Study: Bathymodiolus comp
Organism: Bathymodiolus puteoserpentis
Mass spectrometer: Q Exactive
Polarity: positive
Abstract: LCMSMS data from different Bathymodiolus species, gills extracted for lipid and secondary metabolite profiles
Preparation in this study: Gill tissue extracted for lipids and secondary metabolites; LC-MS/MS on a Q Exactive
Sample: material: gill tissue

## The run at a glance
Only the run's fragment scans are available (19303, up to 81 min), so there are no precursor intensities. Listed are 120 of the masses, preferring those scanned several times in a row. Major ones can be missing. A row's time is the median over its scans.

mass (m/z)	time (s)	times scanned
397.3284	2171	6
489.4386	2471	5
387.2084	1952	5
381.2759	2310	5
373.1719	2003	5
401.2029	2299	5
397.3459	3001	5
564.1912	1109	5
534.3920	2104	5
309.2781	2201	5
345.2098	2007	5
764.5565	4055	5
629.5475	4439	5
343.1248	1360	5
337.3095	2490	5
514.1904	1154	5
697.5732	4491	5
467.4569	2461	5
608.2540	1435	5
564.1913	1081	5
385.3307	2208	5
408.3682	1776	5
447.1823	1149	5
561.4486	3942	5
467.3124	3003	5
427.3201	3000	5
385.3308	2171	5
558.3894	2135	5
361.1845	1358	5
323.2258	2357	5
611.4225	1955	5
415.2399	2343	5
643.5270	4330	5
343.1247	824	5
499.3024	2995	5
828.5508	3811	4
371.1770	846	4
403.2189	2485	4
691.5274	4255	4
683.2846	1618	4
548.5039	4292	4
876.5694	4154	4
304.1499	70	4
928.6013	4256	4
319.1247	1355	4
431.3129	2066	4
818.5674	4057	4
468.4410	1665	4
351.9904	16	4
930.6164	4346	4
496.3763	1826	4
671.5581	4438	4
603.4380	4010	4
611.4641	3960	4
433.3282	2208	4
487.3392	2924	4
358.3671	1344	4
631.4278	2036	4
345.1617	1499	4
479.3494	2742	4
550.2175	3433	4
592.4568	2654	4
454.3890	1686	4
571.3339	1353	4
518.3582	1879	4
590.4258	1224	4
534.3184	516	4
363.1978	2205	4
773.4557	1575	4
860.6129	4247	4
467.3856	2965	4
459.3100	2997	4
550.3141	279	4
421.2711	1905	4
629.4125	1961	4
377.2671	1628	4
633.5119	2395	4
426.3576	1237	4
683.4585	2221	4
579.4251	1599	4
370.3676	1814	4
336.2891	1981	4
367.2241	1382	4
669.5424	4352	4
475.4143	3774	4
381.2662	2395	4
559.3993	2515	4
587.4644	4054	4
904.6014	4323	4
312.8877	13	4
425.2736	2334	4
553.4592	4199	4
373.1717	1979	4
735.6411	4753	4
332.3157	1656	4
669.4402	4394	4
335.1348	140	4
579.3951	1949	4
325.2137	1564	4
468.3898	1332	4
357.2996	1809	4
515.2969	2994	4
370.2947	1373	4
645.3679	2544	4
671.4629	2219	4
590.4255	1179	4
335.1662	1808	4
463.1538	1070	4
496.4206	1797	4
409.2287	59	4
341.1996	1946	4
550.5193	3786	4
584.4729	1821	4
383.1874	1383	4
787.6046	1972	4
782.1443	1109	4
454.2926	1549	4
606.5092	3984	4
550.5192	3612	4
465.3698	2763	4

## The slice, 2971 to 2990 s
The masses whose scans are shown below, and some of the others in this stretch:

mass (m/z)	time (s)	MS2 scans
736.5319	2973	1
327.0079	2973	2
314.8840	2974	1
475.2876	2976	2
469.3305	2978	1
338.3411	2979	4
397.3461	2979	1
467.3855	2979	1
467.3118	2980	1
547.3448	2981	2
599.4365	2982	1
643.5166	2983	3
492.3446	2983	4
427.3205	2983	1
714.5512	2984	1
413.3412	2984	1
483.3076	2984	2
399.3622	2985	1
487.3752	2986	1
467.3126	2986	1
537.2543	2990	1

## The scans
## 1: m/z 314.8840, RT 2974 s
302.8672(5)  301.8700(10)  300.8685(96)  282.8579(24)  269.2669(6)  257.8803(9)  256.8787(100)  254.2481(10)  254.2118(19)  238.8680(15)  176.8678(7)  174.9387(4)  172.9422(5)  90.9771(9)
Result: Likely inorganic or metal-containing ion.

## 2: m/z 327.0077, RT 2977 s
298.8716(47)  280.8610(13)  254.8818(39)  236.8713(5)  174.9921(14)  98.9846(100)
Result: Best ion formula, uncertain: C9H19Cl3O4P+.

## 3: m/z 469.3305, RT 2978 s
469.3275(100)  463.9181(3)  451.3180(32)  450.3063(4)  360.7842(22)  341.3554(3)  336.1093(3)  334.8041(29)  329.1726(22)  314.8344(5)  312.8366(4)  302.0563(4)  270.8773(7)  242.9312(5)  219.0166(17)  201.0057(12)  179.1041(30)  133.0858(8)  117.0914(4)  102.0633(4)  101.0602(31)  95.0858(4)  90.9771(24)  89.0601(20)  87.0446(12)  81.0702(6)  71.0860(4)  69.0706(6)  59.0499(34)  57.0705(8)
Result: By mass alone: 117.0914 C6H13O2+, 101.0602 C5H9O2+, 95.0858 C7H11+, 89.0601 C4H9O2+, 87.0446 C4H7O2+, 81.0702 C6H9+, 71.0860 C5H11+, 69.0706 C5H9+, 57.0705 C4H9+. Often a marker: 89.0601 (polyethylene glycol unit); isomers are possible. No confident formula. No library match.

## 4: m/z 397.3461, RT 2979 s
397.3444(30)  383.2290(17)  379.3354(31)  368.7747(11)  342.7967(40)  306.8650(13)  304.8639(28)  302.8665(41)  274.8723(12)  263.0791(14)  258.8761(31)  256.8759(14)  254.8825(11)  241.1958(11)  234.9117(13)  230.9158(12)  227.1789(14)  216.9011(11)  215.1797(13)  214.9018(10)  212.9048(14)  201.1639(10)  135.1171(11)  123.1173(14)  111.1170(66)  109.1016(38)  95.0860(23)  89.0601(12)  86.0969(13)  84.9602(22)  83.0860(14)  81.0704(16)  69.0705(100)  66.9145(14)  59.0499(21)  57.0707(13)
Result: By mass alone: 135.1171 C10H15+, 123.1173 C9H15+, 111.1170 C8H15+, 109.1016 C8H13+, 95.0860 C7H11+, 89.0601 C4H9O2+, 86.0969 C5H12N+, 83.0860 C6H11+, 81.0704 C6H9+, 69.0705 C5H9+, 59.0499 C3H7O+. No confident formula. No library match.

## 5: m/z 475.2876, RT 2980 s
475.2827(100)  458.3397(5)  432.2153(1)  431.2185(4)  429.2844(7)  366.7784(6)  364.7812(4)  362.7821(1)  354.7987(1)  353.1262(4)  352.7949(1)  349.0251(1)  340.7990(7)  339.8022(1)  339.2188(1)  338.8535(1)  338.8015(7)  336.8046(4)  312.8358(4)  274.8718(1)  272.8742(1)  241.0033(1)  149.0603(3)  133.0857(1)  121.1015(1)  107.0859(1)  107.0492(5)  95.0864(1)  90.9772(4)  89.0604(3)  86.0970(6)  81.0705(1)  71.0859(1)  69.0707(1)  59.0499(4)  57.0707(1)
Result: Losses from the precursor: CH2O2 to 429.2844. By mass alone: 121.1015 C9H13+, 107.0859 C8H11+, 107.0492 C7H7O+, 89.0604 C4H9O2+, 86.0970 C5H12N+, 81.0705 C6H9+, 71.0859 C5H11+. Often a marker: 89.0604 (polyethylene glycol unit), 86.0970 (leucine or isoleucine immonium); isomers are possible. No confident formula. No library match.

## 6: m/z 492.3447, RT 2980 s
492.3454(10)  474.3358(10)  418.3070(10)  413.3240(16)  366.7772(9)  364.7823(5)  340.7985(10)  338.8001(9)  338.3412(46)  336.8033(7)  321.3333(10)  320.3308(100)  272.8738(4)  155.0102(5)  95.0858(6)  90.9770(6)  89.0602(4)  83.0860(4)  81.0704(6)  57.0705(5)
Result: Composition C25H51NO6P+; not identified further.

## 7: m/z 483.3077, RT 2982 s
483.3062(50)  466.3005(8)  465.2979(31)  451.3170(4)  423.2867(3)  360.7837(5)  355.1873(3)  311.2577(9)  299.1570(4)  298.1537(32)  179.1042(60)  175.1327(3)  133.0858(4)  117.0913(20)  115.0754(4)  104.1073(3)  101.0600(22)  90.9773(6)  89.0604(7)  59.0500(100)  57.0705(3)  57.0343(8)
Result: Losses from the precursor: H2O to 465.2979. By mass alone: 117.0913 C6H13O2+, 101.0600 C5H9O2+, 89.0604 C4H9O2+. No confident formula. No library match.

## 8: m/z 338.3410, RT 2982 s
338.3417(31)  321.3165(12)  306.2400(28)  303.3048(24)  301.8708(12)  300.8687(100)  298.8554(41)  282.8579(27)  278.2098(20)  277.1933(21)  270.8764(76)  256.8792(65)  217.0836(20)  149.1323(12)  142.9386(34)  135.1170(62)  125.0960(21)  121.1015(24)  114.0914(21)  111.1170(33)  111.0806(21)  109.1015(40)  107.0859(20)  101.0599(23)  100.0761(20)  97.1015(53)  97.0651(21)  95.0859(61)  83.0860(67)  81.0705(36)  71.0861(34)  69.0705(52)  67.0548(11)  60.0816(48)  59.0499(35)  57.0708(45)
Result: Composition C22H44NO+; not identified further. Possibly formed in the source.
Peaks: 57.0708 C4H9+ | 59.0499 C3H7O+ | 60.0816 C3H10N+ | 67.0548 C5H7+ | 69.0705 C5H9+ | 71.0861 C5H11+ | 81.0705 C6H9+ | 83.0860 C6H11+ | 95.0859 C7H11+ | 97.0651 C6H9O+ | 97.1015 C7H13+ | 100.0761 C5H10NO+ | 107.0859 C8H11+ | 109.1015 C8H13+ | 111.0806 C7H11O+ | 111.1170 C8H15+ | 114.0914 C6H12NO+ | 121.1015 C9H13+ | 125.0960 C8H13O+ | 135.1170 C10H15+ | 149.1323 C11H17+ | 303.3048 C22H39+ | 321.3165 C22H41O+ | 338.3417 C22H44NO+ (precursor)

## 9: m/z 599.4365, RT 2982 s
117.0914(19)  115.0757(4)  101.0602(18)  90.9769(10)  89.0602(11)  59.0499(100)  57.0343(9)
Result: Tentatively CC(O)COC(C)COC(C)COC(C)COC(C)COCC(C)OCC(C)OCC(C)OCC(C)OCC(C)O or a related isomer (C30H62O11, [M+H]+). Likely class: Organooxygen compounds.
Peaks: 57.0343 C3H5O+ | 59.0499 C3H7O+ | 89.0602 C4H9O2+ | 101.0602 C5H9O2+ | 117.0914 C6H13O2+

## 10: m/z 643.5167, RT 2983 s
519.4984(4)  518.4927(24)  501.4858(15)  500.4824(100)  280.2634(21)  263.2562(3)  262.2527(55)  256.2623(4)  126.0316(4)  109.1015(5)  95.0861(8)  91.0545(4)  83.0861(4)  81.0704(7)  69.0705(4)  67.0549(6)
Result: Tentatively CCCCCCCCCC=CCCC=CC(O)C(COP(=O)(O)CCN)NC(=O)CCCCCCCCCCCCCCC or a related isomer (C36H71N2O5P, [M+H]+). Likely class: Sphingolipids.
Peaks: 67.0549 C5H7+ | 69.0705 C5H9+ | 81.0704 C6H9+ | 83.0861 C6H11+ | 95.0861 C7H11+ | 109.1015 C8H13+ | 126.0316 C2H9NO3P+ | 262.2527 C18H32N+ | 280.2634 C18H34NO+ | 500.4824 C34H62NO+
Ranked candidates for C36H71N2O5P [M+H]+: CCCCCCCCCC=CCCC=CC(O)C(COP(=O)(O)CCN)NC(=O)CCCCCCCCCCCCCCC: 0.38 | other: 0.62

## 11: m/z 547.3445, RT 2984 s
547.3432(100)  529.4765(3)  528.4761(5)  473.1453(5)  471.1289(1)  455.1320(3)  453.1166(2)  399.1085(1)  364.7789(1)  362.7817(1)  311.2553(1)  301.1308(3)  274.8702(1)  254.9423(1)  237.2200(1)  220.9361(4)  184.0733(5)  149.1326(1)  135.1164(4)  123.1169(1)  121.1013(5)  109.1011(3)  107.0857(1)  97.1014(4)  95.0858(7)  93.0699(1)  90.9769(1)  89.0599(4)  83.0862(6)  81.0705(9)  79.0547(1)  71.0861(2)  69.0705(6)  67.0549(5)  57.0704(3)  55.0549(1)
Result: By mass alone: 149.1326 C11H17+, 123.1169 C9H15+, 121.1013 C9H13+, 109.1011 C8H13+, 107.0857 C8H11+, 97.1014 C7H13+, 95.0858 C7H11+, 93.0699 C7H9+, 89.0599 C4H9O2+, 83.0862 C6H11+, 81.0705 C6H9+, 79.0547 C6H7+, 71.0861 C5H11+, 69.0705 C5H9+, 67.0549 C5H7+, 57.0704 C4H9+, 55.0549 C4H7+. Often a marker: 89.0599 (polyethylene glycol unit); isomers are possible. Tentative formulas, best first: C26H52NaO10+, score 0.11. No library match.

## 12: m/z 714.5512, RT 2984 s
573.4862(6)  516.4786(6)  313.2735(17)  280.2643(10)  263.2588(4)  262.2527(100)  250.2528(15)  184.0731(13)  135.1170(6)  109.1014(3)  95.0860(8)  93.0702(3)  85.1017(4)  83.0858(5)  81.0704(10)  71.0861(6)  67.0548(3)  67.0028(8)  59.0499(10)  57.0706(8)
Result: Tentatively the lipid HexCer 34:2;O3 (C40H75NO9, [M+H]+).
Peaks: 57.0706 C4H9+ | 59.0499 C3H7O+ | 71.0861 C5H11+ | 81.0704 C6H9+ | 83.0858 C6H11+ | 95.0860 C7H11+ | 135.1170 C10H15+ | 250.2528 C17H32N+ | 262.2527 C18H32N+ | 280.2643 C18H34NO+ | 313.2735 C19H37O3+ | 516.4786 C34H62NO2+

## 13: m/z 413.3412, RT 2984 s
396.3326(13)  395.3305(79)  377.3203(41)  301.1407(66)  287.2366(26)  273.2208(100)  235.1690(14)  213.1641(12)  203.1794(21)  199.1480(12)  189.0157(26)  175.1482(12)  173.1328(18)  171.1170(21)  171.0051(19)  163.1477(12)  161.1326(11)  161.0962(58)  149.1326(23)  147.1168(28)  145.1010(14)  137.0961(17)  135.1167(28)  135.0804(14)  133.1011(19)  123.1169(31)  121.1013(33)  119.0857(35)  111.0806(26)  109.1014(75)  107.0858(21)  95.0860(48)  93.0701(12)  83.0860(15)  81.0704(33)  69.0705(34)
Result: Likely formula C28H44O2 ([M+H]+, ion C28H45O2+).
Peaks: 69.0705 C5H9+ | 81.0704 C6H9+ | 83.0860 C6H11+ | 93.0701 C7H9+ | 95.0860 C7H11+ | 107.0858 C8H11+ | 109.1014 C8H13+ | 111.0806 C7H11O+ | 119.0857 C9H11+ | 121.1013 C9H13+ | 123.1169 C9H15+ | 133.1011 C10H13+ | 135.0804 C9H11O+ | 135.1167 C10H15+ | 137.0961 C9H13O+ | 145.1010 C11H13+ | 147.1168 C11H15+ | 149.1326 C11H17+ | 161.0962 C11H13O+ | 161.1326 C12H17+ | 163.1477 C12H19+ | 171.1170 C13H15+ | 173.1328 C13H17+ | 175.1482 C13H19+ | 199.1480 C15H19+ | 203.1794 C15H23+ | 213.1641 C16H21+ | 235.1690 C15H23O2+ | 377.3203 C28H41+
Ranked candidates for C28H44O2 [M+H]+: 1alpha-hydroxyvitamin D2, C=C1C(=CC=C2CCCC3(C)C2CCC3C(C)C=CC(C)C(C)C)CC(O)CC1O: 0.09 | 25-hydroxyvitamin D2, C=C1CCC(O)CC1=CC=C1CCCC2(C)C1CCC2C(C)C=CC(C)C(C)(C)O: 0.08 | CC1C(O)CCC2(C)C1CCC1(C)C3CCC4(C)CCC(C)(C)CC4C3=CC(=O)C12: 0.05 | C=C1CC(=C)C(O)CC1=CC=C1CCCC2(C)C1CCC2C(C)CCCC(C)(C)O: 0.04 | other: 0.74

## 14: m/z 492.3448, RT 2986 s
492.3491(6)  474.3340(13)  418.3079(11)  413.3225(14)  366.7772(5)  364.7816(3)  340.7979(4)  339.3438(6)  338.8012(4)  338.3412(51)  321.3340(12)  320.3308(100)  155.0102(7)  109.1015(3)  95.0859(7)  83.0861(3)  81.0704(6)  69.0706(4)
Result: Composition C25H51NO6P+; not identified further.

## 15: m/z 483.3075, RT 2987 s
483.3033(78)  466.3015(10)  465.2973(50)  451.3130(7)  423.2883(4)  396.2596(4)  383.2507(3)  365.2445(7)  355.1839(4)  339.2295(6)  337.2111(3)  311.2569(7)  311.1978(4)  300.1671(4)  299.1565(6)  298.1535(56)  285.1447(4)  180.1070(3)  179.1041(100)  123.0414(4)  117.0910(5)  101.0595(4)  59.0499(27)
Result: No confident formula. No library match.

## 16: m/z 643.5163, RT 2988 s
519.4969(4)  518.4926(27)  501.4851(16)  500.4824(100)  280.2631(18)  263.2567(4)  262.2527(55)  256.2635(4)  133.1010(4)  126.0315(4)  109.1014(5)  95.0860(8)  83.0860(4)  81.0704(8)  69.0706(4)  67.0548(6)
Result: Tentatively CCCCCCCCCC=CCCC=CC(O)C(COP(=O)(O)CCN)NC(=O)CCCCCCCCCCCCCCC or a related isomer (C36H71N2O5P, [M+H]+).

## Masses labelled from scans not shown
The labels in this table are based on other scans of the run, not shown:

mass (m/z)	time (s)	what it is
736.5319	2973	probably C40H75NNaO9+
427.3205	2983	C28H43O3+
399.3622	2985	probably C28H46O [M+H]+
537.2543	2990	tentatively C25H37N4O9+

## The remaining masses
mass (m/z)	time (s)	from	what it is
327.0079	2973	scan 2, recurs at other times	tentatively C9H19Cl3O4P+ (perhaps background, or a peak's tail)
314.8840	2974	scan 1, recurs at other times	probably an inorganic or metal-containing ion (perhaps background, or a peak's tail)
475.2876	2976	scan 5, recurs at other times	unlabelled (perhaps background, or a peak's tail)
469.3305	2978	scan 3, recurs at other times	unlabelled (perhaps background, or a peak's tail)
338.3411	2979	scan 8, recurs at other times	C22H44NO+ (perhaps background, or a peak's tail)
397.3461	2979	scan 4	unlabelled
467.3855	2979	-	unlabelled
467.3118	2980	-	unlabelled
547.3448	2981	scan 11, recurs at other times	unlabelled (perhaps background, or a peak's tail)
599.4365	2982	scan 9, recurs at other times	tentatively CC(O)COC(C)COC(C)COC(C)COC(C)COCC(C)OCC(C)OCC(C)OCC(C)OCC(C)O or an isomer, C30H62O11 [M+H]+, usually a lab contaminant (perhaps background, or a peak's tail)
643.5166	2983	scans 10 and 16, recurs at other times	tentatively CCCCCCCCCC=CCCC=CC(O)C(COP(=O)(O)CCN)NC(=O)CCCCCCCCCCCCCCC or an isomer, C36H71N2O5P [M+H]+ (perhaps background, or a peak's tail)
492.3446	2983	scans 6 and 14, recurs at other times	probably C25H51NO6P+ (perhaps background, or a peak's tail)
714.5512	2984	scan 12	tentatively HexCer 34:2;O3, C40H75NO9 [M+H]+
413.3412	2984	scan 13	probably C28H44O2 [M+H]+
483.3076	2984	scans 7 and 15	unlabelled
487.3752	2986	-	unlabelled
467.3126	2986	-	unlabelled